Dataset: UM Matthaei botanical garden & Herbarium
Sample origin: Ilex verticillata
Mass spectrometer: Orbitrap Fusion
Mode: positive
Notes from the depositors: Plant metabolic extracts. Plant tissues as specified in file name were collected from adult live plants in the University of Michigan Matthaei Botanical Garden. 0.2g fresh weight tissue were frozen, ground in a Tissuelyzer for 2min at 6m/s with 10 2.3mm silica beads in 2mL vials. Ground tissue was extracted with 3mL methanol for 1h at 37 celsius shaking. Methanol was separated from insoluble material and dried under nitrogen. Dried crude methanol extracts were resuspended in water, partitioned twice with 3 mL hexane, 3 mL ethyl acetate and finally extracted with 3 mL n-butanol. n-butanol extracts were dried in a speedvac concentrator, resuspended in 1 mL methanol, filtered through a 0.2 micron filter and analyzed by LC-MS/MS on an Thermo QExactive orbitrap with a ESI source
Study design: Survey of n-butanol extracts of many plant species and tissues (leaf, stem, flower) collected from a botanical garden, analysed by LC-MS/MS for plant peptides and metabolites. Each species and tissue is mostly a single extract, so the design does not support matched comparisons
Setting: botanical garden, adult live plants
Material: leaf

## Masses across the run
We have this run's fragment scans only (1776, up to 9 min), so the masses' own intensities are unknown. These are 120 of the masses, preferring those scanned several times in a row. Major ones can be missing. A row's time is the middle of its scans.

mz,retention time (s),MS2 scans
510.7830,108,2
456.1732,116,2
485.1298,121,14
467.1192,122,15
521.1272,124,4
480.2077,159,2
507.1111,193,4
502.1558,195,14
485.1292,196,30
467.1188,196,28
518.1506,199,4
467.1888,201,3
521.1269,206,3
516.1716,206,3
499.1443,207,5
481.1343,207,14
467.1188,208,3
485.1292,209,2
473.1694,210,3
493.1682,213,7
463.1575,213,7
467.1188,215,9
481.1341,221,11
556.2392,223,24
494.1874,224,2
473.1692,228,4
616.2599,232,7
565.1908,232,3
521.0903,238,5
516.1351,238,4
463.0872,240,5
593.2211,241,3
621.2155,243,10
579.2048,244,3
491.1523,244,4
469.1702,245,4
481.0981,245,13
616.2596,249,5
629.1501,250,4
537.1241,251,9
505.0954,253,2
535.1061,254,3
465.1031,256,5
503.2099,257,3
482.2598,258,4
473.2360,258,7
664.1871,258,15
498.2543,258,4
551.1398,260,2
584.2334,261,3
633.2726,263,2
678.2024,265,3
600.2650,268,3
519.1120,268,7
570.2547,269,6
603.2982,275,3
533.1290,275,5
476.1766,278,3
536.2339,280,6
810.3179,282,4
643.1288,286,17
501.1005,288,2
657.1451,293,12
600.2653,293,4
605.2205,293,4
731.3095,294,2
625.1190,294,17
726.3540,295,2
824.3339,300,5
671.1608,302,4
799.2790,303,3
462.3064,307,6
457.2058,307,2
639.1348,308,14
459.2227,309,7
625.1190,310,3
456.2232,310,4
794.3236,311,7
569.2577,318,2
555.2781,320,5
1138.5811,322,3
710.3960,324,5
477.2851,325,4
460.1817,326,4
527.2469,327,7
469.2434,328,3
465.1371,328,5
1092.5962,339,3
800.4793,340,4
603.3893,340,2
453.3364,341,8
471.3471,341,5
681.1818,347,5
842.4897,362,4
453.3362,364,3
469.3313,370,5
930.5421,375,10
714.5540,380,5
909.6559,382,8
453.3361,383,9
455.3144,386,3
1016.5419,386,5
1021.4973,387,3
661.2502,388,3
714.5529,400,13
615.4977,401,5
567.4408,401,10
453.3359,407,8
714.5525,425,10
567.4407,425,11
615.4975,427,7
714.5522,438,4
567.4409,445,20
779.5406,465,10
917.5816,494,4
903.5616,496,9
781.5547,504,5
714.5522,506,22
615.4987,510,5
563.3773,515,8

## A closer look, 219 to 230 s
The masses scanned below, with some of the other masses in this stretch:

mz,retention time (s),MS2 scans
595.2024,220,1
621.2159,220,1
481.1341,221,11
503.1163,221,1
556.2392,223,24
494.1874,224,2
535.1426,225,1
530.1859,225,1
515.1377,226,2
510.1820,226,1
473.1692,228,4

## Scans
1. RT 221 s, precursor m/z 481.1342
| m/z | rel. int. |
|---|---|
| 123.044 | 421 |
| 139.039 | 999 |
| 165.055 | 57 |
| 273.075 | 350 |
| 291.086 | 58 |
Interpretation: Level 3: related to the [M+H]+ ion of Catechin 3-O-glucose, OCC1OC(OC2Cc3c(O)cc(O)cc3OC2c2ccc(O)c(O)c2)C(O)C(O)C1O, with +CO (+27.9949 Da). (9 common, 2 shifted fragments) That gives C22H24O12 ([M+H]+). The formula is firmer than the structure.
Peaks:
- 123.044 = C7H7O2+
- 139.039 = C7H7O3+
- 165.055 = C9H9O3+
- 273.075 = C15H13O5+
- 291.086 = C15H15O6+

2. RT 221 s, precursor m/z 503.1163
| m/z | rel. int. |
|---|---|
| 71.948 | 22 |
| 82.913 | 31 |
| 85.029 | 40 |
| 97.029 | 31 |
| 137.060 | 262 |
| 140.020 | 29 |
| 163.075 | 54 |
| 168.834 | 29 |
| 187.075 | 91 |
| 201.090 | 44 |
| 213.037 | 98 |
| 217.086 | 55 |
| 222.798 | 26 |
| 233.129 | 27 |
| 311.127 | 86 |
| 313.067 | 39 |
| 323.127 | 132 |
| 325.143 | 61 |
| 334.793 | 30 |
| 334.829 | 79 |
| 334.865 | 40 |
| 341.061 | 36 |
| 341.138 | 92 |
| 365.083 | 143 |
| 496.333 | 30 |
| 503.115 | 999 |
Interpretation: Comes out with scan 1, and the two masses fit one molecule, C22H24O12, as [M+H]+ there and [M+Na]+ here. So this ion is probably C22H24NaO12+.
Peaks:
- 85.029 = C4H5O2+
- 97.029 = C5H5O2+
- 137.060 = C8H9O2+
- 163.075 = C10H11O2+
- 187.075 = C12H11O2+
- 201.090 = C13H13O2+
- 213.037 = C7H10NaO6+
- 217.086 = C13H13O3+
- 365.083 = C15H18NaO9+
- 503.115 = C22H24NaO12+ precursor

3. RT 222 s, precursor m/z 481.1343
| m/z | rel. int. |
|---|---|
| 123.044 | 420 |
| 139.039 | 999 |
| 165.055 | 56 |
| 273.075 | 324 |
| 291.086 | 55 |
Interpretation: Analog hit: Catechin 3-O-glucose | OCC1OC(OC2Cc3c(O)cc(O)cc3OC2c2ccc(O)c(O)c2)C(O)C(O)C1O | [M+H]+ | delta +27.9949 | +CO. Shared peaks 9, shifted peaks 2. Likely C22H24O12, observed as [M+H]+. The formula is firmer than the structure.
Peaks:
- 123.044 = C7H7O2+
- 139.039 = C7H7O3+
- 165.055 = C9H9O3+
- 273.075 = C15H13O5+
- 291.086 = C15H15O6+

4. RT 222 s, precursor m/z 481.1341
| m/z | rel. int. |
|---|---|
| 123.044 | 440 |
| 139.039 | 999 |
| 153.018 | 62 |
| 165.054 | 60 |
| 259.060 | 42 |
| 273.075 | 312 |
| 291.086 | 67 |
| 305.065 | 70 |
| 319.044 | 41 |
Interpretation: Likely formula C22H24O12 ([M+H]+, ion C22H25O12+). (p = 0.99).
Peaks:
- 123.044 = C7H7O2+
- 139.039 = C7H7O3+
- 153.018 = C7H5O4+
- 165.054 = C9H9O3+
- 259.060 = C14H11O5+
- 273.075 = C15H13O5+
- 291.086 = C15H15O6+
- 305.065 = C15H13O7+
- 319.044 = C15H11O8+

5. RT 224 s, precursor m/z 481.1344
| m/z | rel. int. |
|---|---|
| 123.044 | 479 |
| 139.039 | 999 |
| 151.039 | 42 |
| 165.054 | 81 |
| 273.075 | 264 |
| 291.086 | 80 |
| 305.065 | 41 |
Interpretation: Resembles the [M+H]+ spectrum of Catechin 3-O-glucose (OCC1OC(OC2Cc3c(O)cc(O)cc3OC2c2ccc(O)c(O)c2)C(O)C(O)C1O, m/z 453.1391); the precursor differs by +CO. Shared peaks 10, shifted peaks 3. That gives C22H24O12 ([M+H]+). The formula is firmer than the structure.
Peaks:
- 123.044 = C7H7O2+
- 139.039 = C7H7O3+
- 151.039 = C8H7O3+
- 165.054 = C9H9O3+
- 273.075 = C15H13O5+
- 291.086 = C15H15O6+

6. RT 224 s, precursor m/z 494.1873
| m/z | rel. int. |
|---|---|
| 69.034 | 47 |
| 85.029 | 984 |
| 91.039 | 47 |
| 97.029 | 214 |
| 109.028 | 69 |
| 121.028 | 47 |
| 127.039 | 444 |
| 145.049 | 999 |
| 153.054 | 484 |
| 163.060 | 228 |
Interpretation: Likely formula C20H28O13 ([M+NH4]+, ion C20H32NO13+). (p = 1.00).
Peaks:
- 69.034 = C4H5O+
- 85.029 = C4H5O2+
- 91.039 = C3H7O3+
- 97.029 = C5H5O2+
- 109.028 = C6H5O2+
- 121.028 = C7H5O2+
- 127.039 = C6H7O3+
- 145.049 = C6H9O4+
- 153.054 = C8H9O3+
- 163.060 = C6H11O5+
Ranked candidates for C20H28O13 [M+NH4]+:
- COC(=O)c1ccc(OC2OC(CO)C(O)C(O)C2OC2OC(CO)C(O)C(O)C2O)cc1: 9%
- COC(=O)c1ccc(OC2OC(CO)C(OC3OC(CO)C(O)C(O)C3O)C(O)C2O)cc1: 7%
- COC(=O)c1ccccc1OC1OC(COC2OC(CO)C(O)C(O)C2O)C(O)C(O)C1O (in silico): 7%
- COC(=O)c1ccccc1OC1OC(CO)C(O)C(O)C1OC1OC(CO)C(O)C(O)C1O: 4%
- COC(=O)c1ccccc1OC1OC(CO)C(OC2OC(CO)C(O)C(O)C2O)C(O)C1O: 3%
- not listed: 70%

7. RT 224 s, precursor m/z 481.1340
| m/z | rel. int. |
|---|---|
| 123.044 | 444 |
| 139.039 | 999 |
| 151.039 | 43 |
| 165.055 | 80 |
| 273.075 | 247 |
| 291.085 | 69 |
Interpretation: Level 3: related to the [M+H]+ ion of Catechin 3-O-glucose, OCC1OC(OC2Cc3c(O)cc(O)cc3OC2c2ccc(O)c(O)c2)C(O)C(O)C1O, with +CO (+27.9949 Da). (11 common, 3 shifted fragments) Ion C22H25O12+, neutral C22H24O12. The link is tentative.
Peaks:
- 123.044 = C7H7O2+
- 139.039 = C7H7O3+
- 151.039 = C8H7O3+
- 165.055 = C9H9O3+
- 273.075 = C15H13O5+
- 291.085 = C15H15O6+

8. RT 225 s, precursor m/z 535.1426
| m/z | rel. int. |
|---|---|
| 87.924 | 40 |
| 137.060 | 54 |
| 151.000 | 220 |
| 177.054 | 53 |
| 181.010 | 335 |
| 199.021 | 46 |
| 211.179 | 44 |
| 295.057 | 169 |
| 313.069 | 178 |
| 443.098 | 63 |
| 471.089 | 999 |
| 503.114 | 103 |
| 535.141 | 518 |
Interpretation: Best ion formula, uncertain: C23H28NaO13+. (p = 0.88).
Peaks:
- 137.060 = C8H9O2+
- 151.000 = C5H4NaO4+
- 181.010 = C6H6NaO5+
- 199.021 = C6H8NaO6+
- 295.057 = C15H12NaO5+
- 313.069 = C15H14NaO6+
- 443.098 = C22H19O10+
- 503.114 = C22H24NaO12+
- 535.141 = C23H28NaO13+ precursor

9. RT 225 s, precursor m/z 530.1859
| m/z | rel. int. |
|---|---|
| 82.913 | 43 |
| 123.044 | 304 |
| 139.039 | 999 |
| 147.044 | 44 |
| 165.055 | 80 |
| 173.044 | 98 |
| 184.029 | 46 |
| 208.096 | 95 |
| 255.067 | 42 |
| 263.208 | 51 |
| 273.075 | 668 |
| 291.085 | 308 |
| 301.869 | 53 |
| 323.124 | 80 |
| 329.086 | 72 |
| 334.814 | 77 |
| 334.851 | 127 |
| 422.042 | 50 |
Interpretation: Best ion formula, uncertain: C23H32NO13+. This ion alone may not settle the call. (p = 0.86).
Peaks:
- 123.044 = C7H7O2+
- 139.039 = C7H7O3+
- 147.044 = C9H7O2+
- 165.055 = C9H9O3+
- 173.044 = C7H9O5+
- 208.096 = C11H14NO3+
- 273.075 = C15H13O5+
- 329.086 = C14H17O9+

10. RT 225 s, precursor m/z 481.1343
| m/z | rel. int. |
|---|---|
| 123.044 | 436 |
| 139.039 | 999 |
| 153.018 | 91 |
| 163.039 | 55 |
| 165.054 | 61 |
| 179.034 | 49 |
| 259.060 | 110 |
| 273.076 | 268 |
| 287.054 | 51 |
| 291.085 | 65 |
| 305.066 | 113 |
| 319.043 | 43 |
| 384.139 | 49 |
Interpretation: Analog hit: Catechin 3-O-glucose | OCC1OC(OC2Cc3c(O)cc(O)cc3OC2c2ccc(O)c(O)c2)C(O)C(O)C1O | [M+H]+ | delta +27.9949 | +CO. 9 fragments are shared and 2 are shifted. Likely C22H24O12, observed as [M+H]+. The link is tentative.
Peaks:
- 123.044 = C7H7O2+
- 139.039 = C7H7O3+
- 163.039 = C9H7O3+
- 165.054 = C9H9O3+
- 179.034 = C9H7O4+
- 273.076 = C15H13O5+
- 291.085 = C15H15O6+

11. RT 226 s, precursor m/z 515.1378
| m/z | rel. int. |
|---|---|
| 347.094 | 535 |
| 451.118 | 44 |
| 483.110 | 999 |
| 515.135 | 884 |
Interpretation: Likely formula C20H28O14 ([M+Na]+, ion C20H28NaO14+). This ion alone may not settle the call. (p = 0.92).
Peaks:
- 347.094 = C12H20NaO10+
- 483.110 = C19H24NaO13+
- 515.135 = C20H28NaO14+ precursor

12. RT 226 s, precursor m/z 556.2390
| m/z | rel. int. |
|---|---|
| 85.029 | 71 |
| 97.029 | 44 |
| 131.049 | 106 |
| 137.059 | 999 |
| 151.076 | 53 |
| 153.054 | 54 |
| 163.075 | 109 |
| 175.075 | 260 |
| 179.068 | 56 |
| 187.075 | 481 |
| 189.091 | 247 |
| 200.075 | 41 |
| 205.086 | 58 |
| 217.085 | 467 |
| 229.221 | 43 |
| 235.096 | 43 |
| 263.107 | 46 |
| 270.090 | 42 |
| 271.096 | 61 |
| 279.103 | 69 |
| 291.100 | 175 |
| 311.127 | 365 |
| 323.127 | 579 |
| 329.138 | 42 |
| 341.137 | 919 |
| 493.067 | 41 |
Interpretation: [M+NH4]+ of C26H34O12: COc1cc(C(O)C2COC(c3ccc(OC4OC(CO)C(O)C(O)C4O)c(OC)c3)C2CO)ccc1O, or an isomer much like it. (p = 0.94). Likely class: Lignan glycosides.
Peaks:
- 85.029 = C4H5O2+
- 97.029 = C5H5O2+
- 131.049 = C9H7O+
- 137.059 = C8H9O2+
- 151.076 = C9H11O2+
- 153.054 = C8H9O3+
- 163.075 = C10H11O2+
- 175.075 = C11H11O2+
- 187.075 = C12H11O2+
- 189.091 = C12H13O2+
- 205.086 = C12H13O3+
- 217.085 = C13H13O3+
- 235.096 = C13H15O4+
- 263.107 = C18H15O2+
- 271.096 = C16H15O4+
- 279.103 = C18H15O3+
- 329.138 = C19H21O5+
Ranked candidates for C26H34O12 [M+NH4]+:
- olivil 4-O-glucopyranoside, COc1cc(CC2(O)COC(c3ccc(OC4OC(CO)C(O)C(O)C4O)c(OC)c3)C2CO)ccc1O: 8%
- COc1cc(C(O)C2COC(c3ccc(OC4OC(CO)C(O)C(O)C4O)c(OC)c3)C2CO)ccc1O: 8%
- Olivil 4'-O-glucoside, COc1cc(C2OCC(O)(Cc3ccc(OC4OC(CO)C(O)C(O)C4O)c(OC)c3)C2CO)ccc1O: 6%
- COc1cc2c(cc1O)CC(O)(CO)C(CO)C2c1ccc(OC2OC(CO)C(O)C(O)C2O)c(OC)c1: 5%
- Tanegoside (Not validated), COc1cc(C2OCC(C(OC3OC(CO)C(O)C(O)C3O)c3ccc(O)c(OC)c3)C2CO)ccc1O: 4%
- not listed: 69%

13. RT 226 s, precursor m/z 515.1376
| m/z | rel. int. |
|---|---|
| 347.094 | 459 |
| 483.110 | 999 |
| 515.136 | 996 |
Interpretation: Best ion formula, uncertain: C20H28NaO14+. (p = 0.52).
Peaks:
- 347.094 = C12H20NaO10+
- 483.110 = C19H24NaO13+
- 515.136 = C20H28NaO14+ precursor

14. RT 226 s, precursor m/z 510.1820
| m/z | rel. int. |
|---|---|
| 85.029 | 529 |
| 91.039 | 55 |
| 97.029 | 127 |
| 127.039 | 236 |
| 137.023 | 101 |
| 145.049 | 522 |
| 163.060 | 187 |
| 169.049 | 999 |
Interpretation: Comes out with scan 11, and together they fit one molecule, C20H28O14, as [M+Na]+ there and [M+NH4]+ here. The ion is then C20H32NO14+.
Peaks:
- 85.029 = C4H5O2+
- 91.039 = C3H7O3+
- 97.029 = C5H5O2+
- 127.039 = C6H7O3+
- 137.023 = C7H5O3+
- 145.049 = C6H9O4+
- 163.060 = C6H11O5+
- 169.049 = C8H9O4+

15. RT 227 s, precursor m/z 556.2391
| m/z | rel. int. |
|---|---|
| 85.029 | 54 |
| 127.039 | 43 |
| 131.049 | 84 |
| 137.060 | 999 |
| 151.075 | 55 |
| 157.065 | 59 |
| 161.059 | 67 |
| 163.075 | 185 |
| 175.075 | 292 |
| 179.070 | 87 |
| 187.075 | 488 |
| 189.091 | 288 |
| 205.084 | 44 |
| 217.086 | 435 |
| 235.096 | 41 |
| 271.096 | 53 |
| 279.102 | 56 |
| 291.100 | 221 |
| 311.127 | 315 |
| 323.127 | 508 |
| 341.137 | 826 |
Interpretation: [M+NH4]+ of C26H34O12: COc1cc(C(O)C2COC(c3ccc(OC4OC(CO)C(O)C(O)C4O)c(OC)c3)C2CO)ccc1O, or an isomer much like it. (p = 0.94).
Peaks:
- 85.029 = C4H5O2+
- 127.039 = C6H7O3+
- 131.049 = C9H7O+
- 137.060 = C8H9O2+
- 151.075 = C9H11O2+
- 157.065 = C11H9O+
- 161.059 = C10H9O2+
- 163.075 = C10H11O2+
- 175.075 = C11H11O2+
- 179.070 = C10H11O3+
- 187.075 = C12H11O2+
- 189.091 = C12H13O2+
- 217.086 = C13H13O3+
- 235.096 = C13H15O4+
- 271.096 = C16H15O4+
- 279.102 = C18H15O3+
Ranked candidates for C26H34O12 [M+NH4]+:
- olivil 4-O-glucopyranoside, COc1cc(CC2(O)COC(c3ccc(OC4OC(CO)C(O)C(O)C4O)c(OC)c3)C2CO)ccc1O: 8%
- COc1cc(C(O)C2COC(c3ccc(OC4OC(CO)C(O)C(O)C4O)c(OC)c3)C2CO)ccc1O: 8%
- Olivil 4'-O-glucoside, COc1cc(C2OCC(O)(Cc3ccc(OC4OC(CO)C(O)C(O)C4O)c(OC)c3)C2CO)ccc1O: 6%
- COc1cc2c(cc1O)CC(O)(CO)C(CO)C2c1ccc(OC2OC(CO)C(O)C(O)C2O)c(OC)c1: 5%
- Tanegoside (Not validated), COc1cc(C2OCC(C(OC3OC(CO)C(O)C(O)C3O)c3ccc(O)c(OC)c3)C2CO)ccc1O: 4%
- not listed: 69%

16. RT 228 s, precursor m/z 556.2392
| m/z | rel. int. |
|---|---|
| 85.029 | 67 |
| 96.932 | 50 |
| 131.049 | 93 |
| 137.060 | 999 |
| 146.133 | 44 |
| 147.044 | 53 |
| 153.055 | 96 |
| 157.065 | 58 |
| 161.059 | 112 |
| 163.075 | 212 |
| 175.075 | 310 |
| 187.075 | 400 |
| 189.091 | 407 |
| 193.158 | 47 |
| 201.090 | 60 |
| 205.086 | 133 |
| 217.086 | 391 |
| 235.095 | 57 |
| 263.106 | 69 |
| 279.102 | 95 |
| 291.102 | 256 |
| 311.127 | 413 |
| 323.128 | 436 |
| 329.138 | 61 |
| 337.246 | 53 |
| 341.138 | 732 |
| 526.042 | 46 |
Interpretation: [M+NH4]+ of C26H34O12; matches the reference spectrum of COc1cc(C(O)C2COC(c3ccc(OC4OC(CO)C(O)C(O)C4O)c(OC)c3)C2CO)ccc1O. The isomer olivil 4-O-glucopyranoside (COc1cc(CC2(O)COC(c3ccc(OC4OC(CO)C(O)C(O)C4O)c(OC)c3)C2CO)ccc1O) fits about as well.
Peaks:
- 137.060 = C8H9O2+
- 153.055 = C8H9O3+
- 157.065 = C11H9O+
- 163.075 = C10H11O2+
- 175.075 = C11H11O2+
- 187.075 = C12H11O2+
- 189.091 = C12H13O2+
- 205.086 = C12H13O3+
- 217.086 = C13H13O3+
- 279.102 = C18H15O3+
- 291.102 = C19H15O3+

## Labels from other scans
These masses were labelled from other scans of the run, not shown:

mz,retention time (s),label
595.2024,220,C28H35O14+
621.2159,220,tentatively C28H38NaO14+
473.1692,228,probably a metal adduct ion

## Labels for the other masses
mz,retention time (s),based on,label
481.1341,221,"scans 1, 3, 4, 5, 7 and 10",probably C22H24O12 [M+H]+
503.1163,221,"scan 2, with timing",probably [M+Na]+ of the molecule that gives 481.1341 (C22H24O12)
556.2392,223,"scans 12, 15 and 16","COc1cc(C(O)C2COC(c3ccc(OC4OC(CO)C(O)C(O)C4O)c(OC)c3)C2CO)ccc1O or an isomer, C26H34O12 [M+NH4]+"
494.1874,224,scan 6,probably C20H28O13 [M+NH4]+
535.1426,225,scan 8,tentatively C23H28NaO13+
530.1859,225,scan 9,tentatively C23H32NO13+
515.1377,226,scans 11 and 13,probably C20H28O14 [M+Na]+
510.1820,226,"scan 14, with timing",probably [M+NH4]+ of the molecule that gives 515.1377 (C20H28O14)

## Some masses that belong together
- At 221 s, 2 masses probably come from one molecule, C22H24O12: 481.1341 [M+H]+ and 503.1163 [M+Na]+.
- At 226 s, 2 masses probably come from one molecule, C20H28O14: 515.1377 [M+Na]+ and 510.1820 [M+NH4]+.